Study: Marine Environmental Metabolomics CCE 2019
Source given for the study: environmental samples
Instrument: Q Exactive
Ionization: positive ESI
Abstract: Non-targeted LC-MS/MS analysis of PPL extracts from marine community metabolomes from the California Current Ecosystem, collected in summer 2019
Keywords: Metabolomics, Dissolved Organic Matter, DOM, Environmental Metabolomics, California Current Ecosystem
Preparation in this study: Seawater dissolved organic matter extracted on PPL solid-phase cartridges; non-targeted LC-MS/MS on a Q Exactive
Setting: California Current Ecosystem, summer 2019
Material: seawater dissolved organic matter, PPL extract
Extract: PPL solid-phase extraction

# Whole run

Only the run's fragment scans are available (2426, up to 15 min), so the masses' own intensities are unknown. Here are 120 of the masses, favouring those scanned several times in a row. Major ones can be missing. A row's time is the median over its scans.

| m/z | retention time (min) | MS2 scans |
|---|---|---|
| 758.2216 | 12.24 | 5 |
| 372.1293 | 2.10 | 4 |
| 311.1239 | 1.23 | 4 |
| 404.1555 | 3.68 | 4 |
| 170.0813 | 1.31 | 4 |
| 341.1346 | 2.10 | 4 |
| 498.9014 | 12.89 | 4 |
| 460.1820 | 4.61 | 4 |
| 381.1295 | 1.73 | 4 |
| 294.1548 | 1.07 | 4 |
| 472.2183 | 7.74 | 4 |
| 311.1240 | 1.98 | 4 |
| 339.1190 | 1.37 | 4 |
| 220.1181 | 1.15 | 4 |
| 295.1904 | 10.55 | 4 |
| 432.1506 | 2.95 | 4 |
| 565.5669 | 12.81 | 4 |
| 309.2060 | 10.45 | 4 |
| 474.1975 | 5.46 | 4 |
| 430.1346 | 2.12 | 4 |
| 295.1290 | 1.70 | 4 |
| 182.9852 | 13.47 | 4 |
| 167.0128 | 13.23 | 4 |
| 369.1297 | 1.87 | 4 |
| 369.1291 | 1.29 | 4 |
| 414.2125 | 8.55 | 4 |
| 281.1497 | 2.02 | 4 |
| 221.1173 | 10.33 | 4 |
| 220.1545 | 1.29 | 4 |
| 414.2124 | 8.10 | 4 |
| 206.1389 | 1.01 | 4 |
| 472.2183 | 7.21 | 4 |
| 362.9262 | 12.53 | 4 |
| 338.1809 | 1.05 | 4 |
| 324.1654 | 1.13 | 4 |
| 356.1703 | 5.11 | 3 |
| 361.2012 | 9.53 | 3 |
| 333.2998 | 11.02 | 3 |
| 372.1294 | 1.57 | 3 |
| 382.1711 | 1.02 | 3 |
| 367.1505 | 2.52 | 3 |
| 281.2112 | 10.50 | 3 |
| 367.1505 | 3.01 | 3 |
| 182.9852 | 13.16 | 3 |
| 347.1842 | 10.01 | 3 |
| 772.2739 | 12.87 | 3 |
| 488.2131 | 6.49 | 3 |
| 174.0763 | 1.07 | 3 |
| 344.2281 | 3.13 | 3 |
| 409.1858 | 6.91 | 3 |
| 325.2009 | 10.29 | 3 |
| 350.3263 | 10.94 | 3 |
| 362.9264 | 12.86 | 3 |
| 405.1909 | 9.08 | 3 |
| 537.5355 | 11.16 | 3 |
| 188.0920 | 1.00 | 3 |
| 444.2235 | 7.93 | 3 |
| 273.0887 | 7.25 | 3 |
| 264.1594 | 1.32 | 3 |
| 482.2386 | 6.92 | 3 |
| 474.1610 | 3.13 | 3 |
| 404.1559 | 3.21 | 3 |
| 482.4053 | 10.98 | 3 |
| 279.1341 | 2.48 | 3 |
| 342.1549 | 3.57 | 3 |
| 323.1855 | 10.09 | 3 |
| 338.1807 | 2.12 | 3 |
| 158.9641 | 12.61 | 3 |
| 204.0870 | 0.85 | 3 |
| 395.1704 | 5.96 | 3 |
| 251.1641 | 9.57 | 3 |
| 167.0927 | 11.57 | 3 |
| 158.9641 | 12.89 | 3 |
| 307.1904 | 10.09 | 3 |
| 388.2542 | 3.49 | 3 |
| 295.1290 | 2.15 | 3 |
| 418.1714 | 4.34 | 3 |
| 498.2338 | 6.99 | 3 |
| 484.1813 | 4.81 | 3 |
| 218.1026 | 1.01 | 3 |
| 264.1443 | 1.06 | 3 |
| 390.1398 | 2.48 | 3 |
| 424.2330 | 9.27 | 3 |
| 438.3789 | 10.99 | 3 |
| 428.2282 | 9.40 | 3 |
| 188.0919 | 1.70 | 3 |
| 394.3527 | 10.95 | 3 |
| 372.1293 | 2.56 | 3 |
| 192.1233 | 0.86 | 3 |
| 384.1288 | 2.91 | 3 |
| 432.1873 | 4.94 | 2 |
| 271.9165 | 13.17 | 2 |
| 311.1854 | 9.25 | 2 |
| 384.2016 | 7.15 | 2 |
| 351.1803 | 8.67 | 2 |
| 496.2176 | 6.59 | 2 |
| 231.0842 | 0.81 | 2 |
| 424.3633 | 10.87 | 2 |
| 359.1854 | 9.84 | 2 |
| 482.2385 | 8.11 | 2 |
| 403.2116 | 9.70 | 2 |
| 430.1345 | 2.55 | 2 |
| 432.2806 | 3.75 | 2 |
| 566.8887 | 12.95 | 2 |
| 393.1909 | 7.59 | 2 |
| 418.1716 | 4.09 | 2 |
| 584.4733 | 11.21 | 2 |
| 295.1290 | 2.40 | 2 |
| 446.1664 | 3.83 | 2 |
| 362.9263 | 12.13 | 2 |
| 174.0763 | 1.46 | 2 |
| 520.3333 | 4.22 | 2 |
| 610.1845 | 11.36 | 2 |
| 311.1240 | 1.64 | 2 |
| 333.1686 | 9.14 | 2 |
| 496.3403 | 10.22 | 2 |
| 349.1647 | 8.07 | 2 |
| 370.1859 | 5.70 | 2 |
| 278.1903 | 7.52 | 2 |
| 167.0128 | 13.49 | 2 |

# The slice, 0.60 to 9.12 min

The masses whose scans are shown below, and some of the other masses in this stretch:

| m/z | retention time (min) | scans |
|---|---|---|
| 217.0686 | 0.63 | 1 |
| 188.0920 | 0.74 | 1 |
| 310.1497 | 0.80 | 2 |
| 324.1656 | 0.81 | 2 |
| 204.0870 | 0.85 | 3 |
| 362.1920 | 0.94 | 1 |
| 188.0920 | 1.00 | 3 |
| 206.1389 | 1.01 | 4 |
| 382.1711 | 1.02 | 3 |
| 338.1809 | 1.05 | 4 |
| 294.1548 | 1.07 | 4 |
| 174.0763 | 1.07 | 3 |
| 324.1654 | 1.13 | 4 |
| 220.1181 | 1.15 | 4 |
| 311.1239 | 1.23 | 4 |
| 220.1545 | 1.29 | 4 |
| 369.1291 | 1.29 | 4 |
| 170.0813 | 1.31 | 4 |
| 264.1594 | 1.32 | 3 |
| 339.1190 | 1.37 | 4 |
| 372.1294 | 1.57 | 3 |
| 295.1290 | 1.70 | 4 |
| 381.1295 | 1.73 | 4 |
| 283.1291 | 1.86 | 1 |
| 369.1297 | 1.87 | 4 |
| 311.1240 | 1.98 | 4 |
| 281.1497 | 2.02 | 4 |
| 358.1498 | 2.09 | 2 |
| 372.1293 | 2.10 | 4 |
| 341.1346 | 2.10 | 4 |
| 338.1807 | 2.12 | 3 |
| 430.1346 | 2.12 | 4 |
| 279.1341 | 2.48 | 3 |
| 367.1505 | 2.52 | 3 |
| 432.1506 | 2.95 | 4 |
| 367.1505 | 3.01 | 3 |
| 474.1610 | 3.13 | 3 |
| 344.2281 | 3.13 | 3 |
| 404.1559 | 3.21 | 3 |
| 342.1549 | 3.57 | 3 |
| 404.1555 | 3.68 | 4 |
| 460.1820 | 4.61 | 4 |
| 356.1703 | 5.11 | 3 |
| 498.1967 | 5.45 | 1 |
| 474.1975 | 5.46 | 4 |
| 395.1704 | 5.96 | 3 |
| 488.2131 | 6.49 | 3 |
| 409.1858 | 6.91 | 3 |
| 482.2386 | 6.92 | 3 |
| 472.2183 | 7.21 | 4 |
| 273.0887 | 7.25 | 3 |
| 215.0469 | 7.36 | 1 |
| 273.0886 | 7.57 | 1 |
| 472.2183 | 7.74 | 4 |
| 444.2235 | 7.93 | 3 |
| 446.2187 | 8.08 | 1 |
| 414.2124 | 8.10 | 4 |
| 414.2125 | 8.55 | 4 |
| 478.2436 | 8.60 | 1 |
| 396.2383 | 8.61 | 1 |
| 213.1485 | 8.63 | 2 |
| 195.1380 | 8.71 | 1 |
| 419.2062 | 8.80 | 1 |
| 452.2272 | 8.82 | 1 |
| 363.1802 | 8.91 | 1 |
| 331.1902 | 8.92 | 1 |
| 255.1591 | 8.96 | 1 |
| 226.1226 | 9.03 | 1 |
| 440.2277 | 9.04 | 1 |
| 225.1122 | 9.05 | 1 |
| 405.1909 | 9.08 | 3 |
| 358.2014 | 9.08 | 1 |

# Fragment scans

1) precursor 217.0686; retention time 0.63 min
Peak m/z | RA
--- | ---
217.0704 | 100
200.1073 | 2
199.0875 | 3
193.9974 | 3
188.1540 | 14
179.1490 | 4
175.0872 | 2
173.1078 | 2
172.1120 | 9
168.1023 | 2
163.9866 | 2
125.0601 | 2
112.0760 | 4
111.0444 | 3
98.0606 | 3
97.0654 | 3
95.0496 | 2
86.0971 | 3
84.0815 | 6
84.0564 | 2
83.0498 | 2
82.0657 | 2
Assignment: Fragments with one fitting formula: 112.0760 C6H10NO+, 98.0606 C5H8NO+, 84.0564 C3H6N3+, 82.0657 C5H8N+. No confident formula. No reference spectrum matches.

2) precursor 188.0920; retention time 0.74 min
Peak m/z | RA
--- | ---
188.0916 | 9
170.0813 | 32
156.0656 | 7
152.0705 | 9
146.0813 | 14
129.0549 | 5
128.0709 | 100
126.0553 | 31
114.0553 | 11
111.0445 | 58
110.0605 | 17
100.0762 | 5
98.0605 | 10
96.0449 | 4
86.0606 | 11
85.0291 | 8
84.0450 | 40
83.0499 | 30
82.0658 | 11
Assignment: The ion is C8H14NO4+. Class: Organooxygen compounds.
Annotated peaks: 82.0658 = C5H8N+ loss of C3H6O4 | 83.0499 = C5H7O+ loss of C3H7NO3 | 84.0450 = C4H6NO+ loss of C4H8O3 | 85.0291 = C4H5O2+ loss of C4H9NO2 | 86.0606 = C4H8NO+ loss of C4H6O3 | 96.0449 = C5H6NO+ loss of C3H8O3 | 98.0605 = C5H8NO+ loss of C3H6O3 | 100.0762 = C5H10NO+ loss of C3H4O3 | 110.0605 = C6H8NO+ loss of C2H6O3 | 111.0445 = C6H7O2+ loss of C2H7NO2 | 114.0553 = C5H8NO2+ loss of C3H6O2 | 126.0553 = C6H8NO2+ loss of C2H6O2 | 128.0709 = C6H10NO2+ loss of C2H4O2 | 129.0549 = C6H9O3+ loss of C2H5NO | 146.0813 = C6H12NO3+ loss of C2H2O | 152.0705 = C8H10NO2+ loss of 2 H2O | 156.0656 = C7H10NO3+ loss of CH4O | 170.0813 = C8H12NO3+ loss of H2O | 188.0916 = precursor

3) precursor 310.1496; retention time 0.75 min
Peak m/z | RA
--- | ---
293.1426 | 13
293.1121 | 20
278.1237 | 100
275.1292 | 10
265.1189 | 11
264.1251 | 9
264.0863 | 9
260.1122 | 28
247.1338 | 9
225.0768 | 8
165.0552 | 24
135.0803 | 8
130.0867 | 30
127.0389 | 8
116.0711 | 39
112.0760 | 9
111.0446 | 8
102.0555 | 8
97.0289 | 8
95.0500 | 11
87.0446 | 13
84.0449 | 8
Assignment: Ion C12H24NO8+, likely [M+H]+ of C12H23NO8; structure open.
Annotated peaks: 84.0449 = C4H6NO+ | 87.0446 = C4H7O2+ | 95.0500 = C6H7O+ | 97.0289 = C5H5O2+ | 102.0555 = C4H8NO2+ | 111.0446 = C6H7O2+ | 112.0760 = C6H10NO+ loss of C6H14O7 | 116.0711 = C5H10NO2+ loss of C7H14O6 | 127.0389 = C6H7O3+ | 130.0867 = C6H12NO2+ loss of C6H12O6 | 135.0803 = C9H11O+ | 165.0552 = C9H9O3+ | 225.0768 = C11H13O5+ | 278.1237 = C11H20NO7+ loss of CH4O

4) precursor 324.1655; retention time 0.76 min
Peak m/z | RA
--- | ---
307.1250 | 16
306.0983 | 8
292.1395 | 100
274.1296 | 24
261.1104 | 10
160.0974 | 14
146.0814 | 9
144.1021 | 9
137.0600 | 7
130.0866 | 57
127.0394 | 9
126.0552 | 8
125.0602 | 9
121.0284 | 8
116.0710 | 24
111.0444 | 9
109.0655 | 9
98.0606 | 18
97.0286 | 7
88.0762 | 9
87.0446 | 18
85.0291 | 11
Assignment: Ion C13H26NO8+, likely [M+H]+ of C13H25NO8; structure open.
Annotated peaks: 85.0291 = C4H5O2+ | 87.0446 = C4H7O2+ | 88.0762 = C4H10NO+ | 97.0286 = C5H5O2+ | 98.0606 = C5H8NO+ | 109.0655 = C7H9O+ | 111.0444 = C6H7O2+ | 116.0710 = C5H10NO2+ | 121.0284 = C7H5O2+ | 125.0602 = C7H9O2+ | 126.0552 = C6H8NO2+ | 127.0394 = C6H7O3+ | 130.0866 = C6H12NO2+ loss of C7H14O6 | 137.0600 = C8H9O2+ | 144.1021 = C7H14NO2+ loss of C6H12O6 | 146.0814 = C6H12NO3+ loss of C7H14O5 | 160.0974 = C7H14NO3+ loss of C6H12O5 | 274.1296 = C12H20NO6+ | 292.1395 = C12H22NO7+ loss of CH4O

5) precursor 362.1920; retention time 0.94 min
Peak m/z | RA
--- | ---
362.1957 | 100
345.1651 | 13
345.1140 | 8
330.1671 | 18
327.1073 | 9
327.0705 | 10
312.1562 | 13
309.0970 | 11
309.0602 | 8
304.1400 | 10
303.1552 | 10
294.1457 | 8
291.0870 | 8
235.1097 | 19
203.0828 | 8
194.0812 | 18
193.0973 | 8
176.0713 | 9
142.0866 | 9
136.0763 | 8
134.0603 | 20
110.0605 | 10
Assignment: The ion is C15H28N3O7+.
Annotated peaks: 110.0605 = C6H8NO+ | 134.0603 = C8H8NO+ | 136.0763 = C8H10NO+ | 142.0866 = C7H12NO2+ | 176.0713 = C10H10NO2+ | 193.0973 = C10H13N2O2+ | 194.0812 = C10H12NO3+ | 294.1457 = C14H20N3O4+ | 304.1400 = C13H22NO7+ loss of C2H6N2 | 312.1562 = C14H22N3O5+ | 330.1671 = C14H24N3O6+ loss of CH4O | 362.1957 = precursor

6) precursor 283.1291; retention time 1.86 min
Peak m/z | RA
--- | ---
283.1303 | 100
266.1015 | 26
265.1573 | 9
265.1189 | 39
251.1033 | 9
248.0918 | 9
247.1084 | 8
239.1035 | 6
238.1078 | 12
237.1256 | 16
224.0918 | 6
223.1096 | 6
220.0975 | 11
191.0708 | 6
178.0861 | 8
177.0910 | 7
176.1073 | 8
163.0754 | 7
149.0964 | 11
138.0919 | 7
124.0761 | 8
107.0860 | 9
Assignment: The ion is C13H19N2O5+.
Annotated peaks: 107.0860 = C8H11+ loss of C5H8N2O5 | 124.0761 = C7H10NO+ loss of C6H9NO4 | 138.0919 = C8H12NO+ loss of C5H7NO4 | 149.0964 = C10H13O+ loss of C3H6N2O4 | 163.0754 = C10H11O2+ loss of C3H8N2O3 | 176.1073 = C11H14NO+ loss of C2H5NO4 | 177.0910 = C11H13O2+ loss of C2H6N2O3 | 178.0861 = C10H12NO2+ loss of C3H7NO3 | 191.0708 = C11H11O3+ loss of C2H8N2O2 | 220.0975 = C12H14NO3+ loss of CH5NO2 | 223.1096 = C11H15N2O3+ loss of C2H4O2 | 224.0918 = C11H14NO4+ loss of C2H5NO | 238.1078 = C12H16NO4+ loss of CH3NO | 239.1035 = C11H15N2O4+ loss of C2H4O | 247.1084 = C13H15N2O3+ loss of 2 H2O | 248.0918 = C13H14NO4+ loss of H2O + NH3 | 251.1033 = C12H15N2O4+ loss of CH4O | 265.1189 = C13H17N2O4+ loss of H2O | 283.1303 = precursor

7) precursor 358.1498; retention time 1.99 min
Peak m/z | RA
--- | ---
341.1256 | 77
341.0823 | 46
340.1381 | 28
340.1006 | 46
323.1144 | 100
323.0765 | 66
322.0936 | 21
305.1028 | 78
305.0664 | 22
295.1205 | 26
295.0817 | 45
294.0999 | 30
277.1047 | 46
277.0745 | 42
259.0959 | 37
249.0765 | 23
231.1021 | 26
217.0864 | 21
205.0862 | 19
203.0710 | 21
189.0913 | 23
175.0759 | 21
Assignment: Losses from the precursor: NH3 to 341.1256, H2O + NH3 to 323.1144. No confident formula. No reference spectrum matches.

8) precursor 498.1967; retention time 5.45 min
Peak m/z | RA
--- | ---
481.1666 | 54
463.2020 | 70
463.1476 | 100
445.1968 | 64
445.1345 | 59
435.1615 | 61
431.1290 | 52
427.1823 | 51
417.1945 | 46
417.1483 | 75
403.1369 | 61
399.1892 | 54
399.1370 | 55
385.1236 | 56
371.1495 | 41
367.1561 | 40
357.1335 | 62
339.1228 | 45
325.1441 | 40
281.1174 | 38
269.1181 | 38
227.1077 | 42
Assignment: The ion is C23H32NO11+.

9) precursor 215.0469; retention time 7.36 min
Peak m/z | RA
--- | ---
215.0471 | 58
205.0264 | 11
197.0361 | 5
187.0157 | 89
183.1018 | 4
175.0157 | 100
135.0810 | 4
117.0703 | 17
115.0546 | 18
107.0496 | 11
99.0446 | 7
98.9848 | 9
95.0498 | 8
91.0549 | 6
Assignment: The ion is C9H12O4P+.
Annotated peaks: 91.0549 = C7H7+ loss of C2H5O4P | 95.0498 = C6H7O+ loss of C3H5O3P | 98.9848 = H4O4P+ loss of C9H8 | 107.0496 = C7H7O+ loss of C2H5O3P | 115.0546 = C9H7+ | 117.0703 = C9H9+ loss of H3PO4 | 135.0810 = C9H11O+ loss of HPO3 | 175.0157 = C6H8O4P+ loss of C3H4 | 187.0157 = C7H8O4P+ loss of C2H4 | 197.0361 = C9H10O3P+ loss of H2O | 215.0471 = precursor

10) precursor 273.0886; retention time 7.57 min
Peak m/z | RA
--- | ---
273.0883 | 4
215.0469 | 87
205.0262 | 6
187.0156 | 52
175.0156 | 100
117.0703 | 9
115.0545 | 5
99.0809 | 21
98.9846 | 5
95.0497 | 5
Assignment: Best ion formula, uncertain: C12H18O5P+.
Annotated peaks: 95.0497 = C6H7O+ loss of C6H11O4P | 98.9846 = H4O4P+ loss of C12H14O | 99.0809 = C6H11O+ loss of C6H7O4P | 115.0545 = C9H7+ | 117.0703 = C9H9+ loss of C3H9O5P | 175.0156 = C6H8O4P+ loss of C6H10O | 187.0156 = C7H8O4P+ loss of C5H10O | 205.0262 = C7H10O5P+ loss of C5H8 | 215.0469 = C9H12O4P+ loss of C3H6O | 273.0883 = precursor

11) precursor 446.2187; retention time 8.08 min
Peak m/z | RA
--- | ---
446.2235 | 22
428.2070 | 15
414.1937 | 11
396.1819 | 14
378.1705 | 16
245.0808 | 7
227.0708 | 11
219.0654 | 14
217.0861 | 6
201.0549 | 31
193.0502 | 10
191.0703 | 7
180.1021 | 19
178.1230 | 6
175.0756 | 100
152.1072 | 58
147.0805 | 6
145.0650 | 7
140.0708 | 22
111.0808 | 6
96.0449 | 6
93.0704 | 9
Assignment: Losses from the precursor: CH4O to 414.1937. Fragments with one fitting formula: 152.1072 C9H14NO+, 147.0805 C10H11O+, 140.0708 C7H10NO2+, 111.0808 C7H11O+, 96.0449 C5H6NO+, 93.0704 C7H9+. Ranked ion formulas (unconfirmed): C24H32NO7+ 0.49. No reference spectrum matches.

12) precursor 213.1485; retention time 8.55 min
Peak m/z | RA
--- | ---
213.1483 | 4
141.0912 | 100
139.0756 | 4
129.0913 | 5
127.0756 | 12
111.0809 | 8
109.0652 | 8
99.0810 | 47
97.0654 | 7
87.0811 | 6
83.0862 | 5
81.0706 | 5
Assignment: The ion is C12H21O3+.
Annotated peaks: 81.0706 = C6H9+ loss of C6H12O3 | 83.0862 = C6H11+ loss of C6H10O3 | 87.0811 = C5H11O+ loss of C7H10O2 | 97.0654 = C6H9O+ loss of C6H12O2 | 99.0810 = C6H11O+ loss of C6H10O2 | 109.0652 = C7H9O+ loss of C5H12O2 | 111.0809 = C7H11O+ loss of C5H10O2 | 127.0756 = C7H11O2+ loss of C5H10O | 129.0913 = C7H13O2+ loss of C5H8O | 139.0756 = C8H11O2+ loss of C4H10O | 141.0912 = C8H13O2+ loss of C4H8O | 213.1483 = precursor

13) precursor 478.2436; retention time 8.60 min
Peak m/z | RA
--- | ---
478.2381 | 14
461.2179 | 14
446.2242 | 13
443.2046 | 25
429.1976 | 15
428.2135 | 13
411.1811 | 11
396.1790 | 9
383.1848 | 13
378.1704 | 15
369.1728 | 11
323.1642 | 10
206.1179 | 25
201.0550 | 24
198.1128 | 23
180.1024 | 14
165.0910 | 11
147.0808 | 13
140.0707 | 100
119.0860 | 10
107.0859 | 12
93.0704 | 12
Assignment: Best ion formula, uncertain: C25H36NO8+.
Annotated peaks: 93.0704 = C7H9+ | 107.0859 = C8H11+ | 119.0860 = C9H11+ | 140.0707 = C7H10NO2+ | 147.0808 = C10H11O+ | 165.0910 = C10H13O2+ | 180.1024 = C10H14NO2+ | 198.1128 = C10H16NO3+ | 201.0550 = C12H9O3+ | 206.1179 = C12H16NO2+ | 378.1704 = C23H24NO4+ | 411.1811 = C24H27O6+ | 461.2179 = C25H33O8+ loss of NH3

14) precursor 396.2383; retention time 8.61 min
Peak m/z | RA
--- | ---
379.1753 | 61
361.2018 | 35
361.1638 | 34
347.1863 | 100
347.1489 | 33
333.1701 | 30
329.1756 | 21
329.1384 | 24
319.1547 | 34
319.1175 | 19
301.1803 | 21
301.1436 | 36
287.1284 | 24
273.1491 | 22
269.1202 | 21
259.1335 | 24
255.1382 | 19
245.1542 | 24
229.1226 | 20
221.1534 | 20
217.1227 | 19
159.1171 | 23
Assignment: Ion C21H34NO6+, likely [M+NH4]+ of C21H30O6; structure open.
Annotated peaks: 159.1171 = C12H15+ | 217.1227 = C14H17O2+ loss of C7H17NO4 | 245.1542 = C16H21O2+ loss of C5H13NO4 | 301.1436 = C18H21O4+ | 301.1803 = C19H25O3+ | 319.1547 = C18H23O5+ | 329.1756 = C20H25O4+ | 333.1701 = C19H25O5+ | 347.1863 = C20H27O5+ | 361.2018 = C21H29O5+ loss of H2O + NH3

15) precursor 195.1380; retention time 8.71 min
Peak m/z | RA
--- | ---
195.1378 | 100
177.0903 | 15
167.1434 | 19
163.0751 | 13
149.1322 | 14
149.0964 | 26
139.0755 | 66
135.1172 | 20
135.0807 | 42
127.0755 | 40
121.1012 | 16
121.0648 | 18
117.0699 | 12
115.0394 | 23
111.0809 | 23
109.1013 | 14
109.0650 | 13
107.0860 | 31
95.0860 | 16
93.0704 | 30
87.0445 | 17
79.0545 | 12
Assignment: The ion is C12H19O2+.
Annotated peaks: 79.0545 = C6H7+ loss of C6H12O2 | 87.0445 = C4H7O2+ loss of C8H12 | 93.0704 = C7H9+ loss of C5H10O2 | 95.0860 = C7H11+ loss of C5H8O2 | 107.0860 = C8H11+ loss of C4H8O2 | 109.0650 = C7H9O+ loss of C5H10O | 109.1013 = C8H13+ loss of C4H6O2 | 111.0809 = C7H11O+ loss of C5H8O | 117.0699 = C9H9+ | 121.0648 = C8H9O+ loss of C4H10O | 121.1012 = C9H13+ loss of C3H6O2 | 127.0755 = C7H11O2+ loss of C5H8 | 135.0807 = C9H11O+ loss of C3H8O | 135.1172 = C10H15+ loss of C2H4O2 | 139.0755 = C8H11O2+ loss of C4H8 | 149.0964 = C10H13O+ loss of C2H6O | 149.1322 = C11H17+ loss of CH2O2 | 167.1434 = C11H19O+ loss of CO | 195.1378 = precursor

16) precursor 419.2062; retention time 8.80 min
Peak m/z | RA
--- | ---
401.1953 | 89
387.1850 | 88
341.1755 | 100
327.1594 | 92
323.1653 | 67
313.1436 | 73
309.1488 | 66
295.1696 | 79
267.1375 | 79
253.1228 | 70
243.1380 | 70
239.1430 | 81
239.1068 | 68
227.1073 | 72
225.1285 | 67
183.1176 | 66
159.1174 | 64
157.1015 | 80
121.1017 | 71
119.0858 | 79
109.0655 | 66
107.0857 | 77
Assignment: The ion is C23H31O7+.
Annotated peaks: 107.0857 = C8H11+ | 109.0655 = C7H9O+ | 119.0858 = C9H11+ | 121.1017 = C9H13+ | 157.1015 = C12H13+ | 159.1174 = C12H15+ | 183.1176 = C14H15+ | 225.1285 = C16H17O+ loss of C7H14O6 | 227.1073 = C15H15O2+ loss of C8H16O5 | 239.1068 = C16H15O2+ loss of C7H16O5 | 239.1430 = C17H19O+ loss of C6H12O6 | 243.1380 = C16H19O2+ loss of C7H12O5 | 253.1228 = C17H17O2+ loss of C6H14O5 | 295.1696 = C20H23O2+ loss of C3H8O5 | 309.1488 = C20H21O3+ | 323.1653 = C21H23O3+ | 327.1594 = C20H23O4+ loss of C3H8O3 | 341.1755 = C21H25O4+ loss of C2H6O3

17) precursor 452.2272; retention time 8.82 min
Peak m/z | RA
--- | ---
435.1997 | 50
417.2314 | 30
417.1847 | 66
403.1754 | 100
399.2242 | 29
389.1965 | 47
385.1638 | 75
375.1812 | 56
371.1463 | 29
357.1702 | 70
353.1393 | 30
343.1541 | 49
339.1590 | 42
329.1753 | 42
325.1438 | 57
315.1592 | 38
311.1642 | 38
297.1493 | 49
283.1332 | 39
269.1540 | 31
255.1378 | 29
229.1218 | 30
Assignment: Ion C23H34NO8+, likely [M+NH4]+ of C23H30O8; structure open.
Annotated peaks: 269.1540 = C18H21O2+ loss of C5H13NO6 | 325.1438 = C20H21O4+ | 329.1753 = C20H25O4+ loss of C3H9NO4 | 353.1393 = C21H21O5+ | 357.1702 = C21H25O5+ | 375.1812 = C21H27O6+ loss of C2H7NO2 | 389.1965 = C22H29O6+ loss of CH5NO2 | 403.1754 = C22H27O7+

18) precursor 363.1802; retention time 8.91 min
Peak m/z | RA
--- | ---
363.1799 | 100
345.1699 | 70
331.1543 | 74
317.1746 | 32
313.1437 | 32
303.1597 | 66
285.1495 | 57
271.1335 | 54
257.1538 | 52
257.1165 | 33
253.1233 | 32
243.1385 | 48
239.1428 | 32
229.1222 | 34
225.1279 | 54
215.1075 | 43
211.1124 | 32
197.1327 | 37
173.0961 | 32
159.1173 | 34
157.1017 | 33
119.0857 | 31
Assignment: The ion is C20H27O6+.
Annotated peaks: 119.0857 = C9H11+ | 157.1017 = C12H13+ | 159.1173 = C12H15+ | 173.0961 = C12H13O+ loss of C8H14O5 | 197.1327 = C15H17+ loss of C5H10O6 | 211.1124 = C15H15O+ loss of C5H12O5 | 215.1075 = C14H15O2+ loss of C6H12O4 | 225.1279 = C16H17O+ loss of C4H10O5 | 243.1385 = C16H19O2+ loss of C4H8O4 | 253.1233 = C17H17O2+ | 257.1538 = C17H21O2+ loss of C3H6O4 | 271.1335 = C17H19O3+ loss of C3H8O3 | 285.1495 = C18H21O3+ loss of C2H6O3 | 303.1597 = C18H23O4+ loss of C2H4O2 | 313.1437 = C19H21O4+ | 331.1543 = C19H23O5+ loss of CH4O | 345.1699 = C20H25O5+ loss of H2O | 363.1799 = precursor

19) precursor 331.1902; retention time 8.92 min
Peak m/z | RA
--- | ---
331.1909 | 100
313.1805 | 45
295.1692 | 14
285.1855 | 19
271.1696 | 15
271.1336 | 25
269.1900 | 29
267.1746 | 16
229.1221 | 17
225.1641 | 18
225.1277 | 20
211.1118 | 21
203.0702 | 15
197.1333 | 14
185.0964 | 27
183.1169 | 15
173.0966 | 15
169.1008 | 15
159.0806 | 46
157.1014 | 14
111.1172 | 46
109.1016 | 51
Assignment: The ion is C20H27O4+.
Annotated peaks: 109.1016 = C8H13+ | 111.1172 = C8H15+ | 157.1014 = C12H13+ loss of C8H14O4 | 159.0806 = C11H11O+ loss of C9H16O3 | 173.0966 = C12H13O+ loss of C8H14O3 | 183.1169 = C14H15+ loss of C6H12O4 | 185.0964 = C13H13O+ loss of C7H14O3 | 197.1333 = C15H17+ loss of C5H10O4 | 203.0702 = C12H11O3+ loss of C8H16O | 211.1118 = C15H15O+ loss of C5H12O3 | 225.1277 = C16H17O+ loss of C4H10O3 | 225.1641 = C17H21+ loss of C3H6O4 | 267.1746 = C19H23O+ loss of CH2O2 + H2O | 271.1336 = C17H19O3+ loss of C3H8O | 271.1696 = C18H23O2+ loss of C2H4O2 | 285.1855 = C19H25O2+ loss of CH2O2 | 313.1805 = C20H25O3+ loss of H2O | 331.1909 = precursor

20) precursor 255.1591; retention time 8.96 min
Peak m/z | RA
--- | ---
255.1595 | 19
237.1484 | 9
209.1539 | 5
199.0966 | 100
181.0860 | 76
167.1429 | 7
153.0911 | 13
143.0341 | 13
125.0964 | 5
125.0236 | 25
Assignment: Ion C14H23O4+, likely [M+H]+ of C14H22O4; structure open.
Annotated peaks: 125.0236 = C6H5O3+ loss of C8H18O | 125.0964 = C8H13O+ loss of C6H10O3 | 143.0341 = C6H7O4+ loss of C8H16 | 153.0911 = C9H13O2+ loss of C5H10O2 | 167.1429 = C11H19O+ loss of C3H4O3 | 181.0860 = C10H13O3+ loss of C4H10O | 199.0966 = C10H15O4+ loss of C4H8 | 209.1539 = C13H21O2+ loss of CH2O2 | 255.1595 = precursor
Ranked candidates for C14H22O4 [M+H]+: dibutyl hex-3-ynedioate, CCCCOC(=O)CC#CCC(=O)OCCCC, p=0.06 | dibutyl 2,3-dimethylidenebutanedioate, C=C(C(=C)C(=O)OCCCC)C(=O)OCCCC, p=0.05 | none of these, p=0.89

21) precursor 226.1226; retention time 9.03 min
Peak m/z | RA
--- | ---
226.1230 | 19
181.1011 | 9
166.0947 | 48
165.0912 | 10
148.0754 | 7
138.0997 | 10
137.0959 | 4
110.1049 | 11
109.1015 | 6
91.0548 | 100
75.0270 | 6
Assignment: The ion is C15H16NO+.
Annotated peaks: 91.0548 = C7H7+ loss of C8H9NO | 137.0959 = C9H13O+ loss of C6H3N | 148.0754 = C9H10NO+ loss of C6H6 | 181.1011 = C14H13+ loss of CH3NO | 226.1230 = precursor

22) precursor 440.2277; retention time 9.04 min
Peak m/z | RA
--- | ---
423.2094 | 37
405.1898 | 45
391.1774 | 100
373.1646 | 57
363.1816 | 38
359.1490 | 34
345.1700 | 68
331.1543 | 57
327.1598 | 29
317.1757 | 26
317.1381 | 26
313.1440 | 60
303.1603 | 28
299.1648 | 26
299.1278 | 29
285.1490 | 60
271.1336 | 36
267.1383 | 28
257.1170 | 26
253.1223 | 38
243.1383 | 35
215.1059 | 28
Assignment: Ion C22H34NO8+, likely [M+NH4]+ of C22H30O8; structure open.
Annotated peaks: 243.1383 = C16H19O2+ loss of C6H15NO6 | 299.1648 = C19H23O3+ | 303.1603 = C18H23O4+ loss of C4H11NO4 | 313.1440 = C19H21O4+ | 317.1757 = C19H25O4+ loss of C3H9NO4 | 327.1598 = C20H23O4+ | 331.1543 = C19H23O5+ | 345.1700 = C20H25O5+ | 363.1816 = C20H27O6+ loss of C2H7NO2 | 391.1774 = C21H27O7+

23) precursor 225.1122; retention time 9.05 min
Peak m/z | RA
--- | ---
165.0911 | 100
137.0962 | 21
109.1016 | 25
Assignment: Ion C12H17O4+, likely [M+H]+ of C12H16O4; structure open.
Annotated peaks: 109.1016 = C8H13+ loss of C4H4O4 | 137.0962 = C9H13O+ loss of C3H4O3 | 165.0911 = C10H13O2+ loss of C2H4O2
Ranked candidates for C12H16O4 [M+H]+: COC(=O)C12CCC(C)(C(=O)C1=O)C2(C)C, p=0.13 | CC(=O)OC1CC2C(=O)C(=O)C1(C)C2(C)C, p=0.13 | methyl 5-methyl-2,6-dioxobicyclo[3.3.1]nonane-1-carboxylate, COC(=O)C12CCC(=O)C(C)(CCC1=O)C2, p=0.12 | C=C(C)C1(C(=O)OC)CCC(=O)C(C)C1=O, p=0.09 | none of these, p=0.53

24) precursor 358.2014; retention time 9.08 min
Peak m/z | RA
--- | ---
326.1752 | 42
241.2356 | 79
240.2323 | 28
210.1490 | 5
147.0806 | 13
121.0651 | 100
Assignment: Best ion formula, uncertain: C21H28NO4+. This ion alone may not settle the call.

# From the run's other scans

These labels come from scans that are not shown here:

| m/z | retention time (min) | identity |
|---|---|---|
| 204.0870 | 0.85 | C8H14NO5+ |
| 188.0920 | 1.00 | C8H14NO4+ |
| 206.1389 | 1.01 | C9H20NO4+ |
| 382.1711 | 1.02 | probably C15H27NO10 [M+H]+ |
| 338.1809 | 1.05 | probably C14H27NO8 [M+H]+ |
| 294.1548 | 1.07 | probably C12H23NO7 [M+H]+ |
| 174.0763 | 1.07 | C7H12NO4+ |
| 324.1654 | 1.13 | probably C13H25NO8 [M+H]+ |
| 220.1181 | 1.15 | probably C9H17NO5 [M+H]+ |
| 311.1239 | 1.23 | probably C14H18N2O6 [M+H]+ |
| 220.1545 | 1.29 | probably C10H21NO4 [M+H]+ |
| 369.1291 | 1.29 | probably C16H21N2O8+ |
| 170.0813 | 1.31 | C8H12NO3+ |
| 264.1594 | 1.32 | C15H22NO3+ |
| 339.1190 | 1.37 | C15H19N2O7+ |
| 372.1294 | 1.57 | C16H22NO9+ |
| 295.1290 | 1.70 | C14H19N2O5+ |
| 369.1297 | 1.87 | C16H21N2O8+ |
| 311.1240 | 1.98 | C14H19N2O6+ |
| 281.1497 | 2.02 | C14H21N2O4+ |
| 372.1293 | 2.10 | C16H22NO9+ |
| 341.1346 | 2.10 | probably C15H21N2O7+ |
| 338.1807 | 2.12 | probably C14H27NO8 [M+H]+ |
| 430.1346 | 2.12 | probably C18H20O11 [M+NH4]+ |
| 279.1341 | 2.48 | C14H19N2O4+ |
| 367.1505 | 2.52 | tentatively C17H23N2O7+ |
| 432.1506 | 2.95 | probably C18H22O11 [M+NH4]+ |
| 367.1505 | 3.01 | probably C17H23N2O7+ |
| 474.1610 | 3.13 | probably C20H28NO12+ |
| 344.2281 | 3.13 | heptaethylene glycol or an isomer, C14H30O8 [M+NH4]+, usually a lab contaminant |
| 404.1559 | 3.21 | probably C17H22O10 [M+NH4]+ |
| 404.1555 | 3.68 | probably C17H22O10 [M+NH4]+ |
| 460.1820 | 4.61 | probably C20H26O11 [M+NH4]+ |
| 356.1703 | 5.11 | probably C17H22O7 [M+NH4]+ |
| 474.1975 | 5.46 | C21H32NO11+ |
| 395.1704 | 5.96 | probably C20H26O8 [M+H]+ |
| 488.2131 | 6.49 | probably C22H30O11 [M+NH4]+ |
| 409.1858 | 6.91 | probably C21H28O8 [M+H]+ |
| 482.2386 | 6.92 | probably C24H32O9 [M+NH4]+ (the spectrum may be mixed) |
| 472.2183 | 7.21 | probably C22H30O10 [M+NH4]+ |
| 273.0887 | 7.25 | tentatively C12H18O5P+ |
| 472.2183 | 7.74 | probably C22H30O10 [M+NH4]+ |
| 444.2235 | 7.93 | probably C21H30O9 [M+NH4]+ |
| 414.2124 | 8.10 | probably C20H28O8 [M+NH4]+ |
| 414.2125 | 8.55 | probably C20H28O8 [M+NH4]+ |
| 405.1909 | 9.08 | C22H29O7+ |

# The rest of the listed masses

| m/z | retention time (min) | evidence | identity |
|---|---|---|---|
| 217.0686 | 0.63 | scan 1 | not assigned |
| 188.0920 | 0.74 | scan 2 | C8H14NO4+ |
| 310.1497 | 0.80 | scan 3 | probably C12H23NO8 [M+H]+ |
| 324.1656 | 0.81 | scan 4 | probably C13H25NO8 [M+H]+ |
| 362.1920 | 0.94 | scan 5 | C15H28N3O7+ |
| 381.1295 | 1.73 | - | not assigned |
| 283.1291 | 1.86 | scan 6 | C13H19N2O5+ |
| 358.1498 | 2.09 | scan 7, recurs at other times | not assigned (perhaps background, or a peak's tail) |
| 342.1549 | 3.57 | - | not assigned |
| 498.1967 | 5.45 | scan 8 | probably C23H32NO11+ |
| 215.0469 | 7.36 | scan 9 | C9H12O4P+ |
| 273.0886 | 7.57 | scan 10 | tentatively C12H18O5P+ |
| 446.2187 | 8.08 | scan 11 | not assigned |
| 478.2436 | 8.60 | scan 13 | tentatively C25H36NO8+ |
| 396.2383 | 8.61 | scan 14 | probably C21H30O6 [M+NH4]+ |
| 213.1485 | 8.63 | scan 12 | C12H21O3+ |
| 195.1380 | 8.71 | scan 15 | C12H19O2+ |
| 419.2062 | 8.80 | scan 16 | C23H31O7+ |
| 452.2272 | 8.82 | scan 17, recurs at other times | probably C23H30O8 [M+NH4]+ (perhaps background, or a peak's tail) |
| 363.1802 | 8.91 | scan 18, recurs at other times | C20H27O6+ (perhaps background, or a peak's tail) |
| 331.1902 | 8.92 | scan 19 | C20H27O4+ |
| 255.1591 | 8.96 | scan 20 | probably C14H22O4 [M+H]+ |
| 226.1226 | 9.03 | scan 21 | C15H16NO+ |
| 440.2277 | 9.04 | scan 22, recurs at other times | probably C22H30O8 [M+NH4]+ (perhaps background, or a peak's tail) |
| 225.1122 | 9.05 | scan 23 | probably C12H16O4 [M+H]+ |
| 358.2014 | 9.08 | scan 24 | tentatively C21H28NO4+ |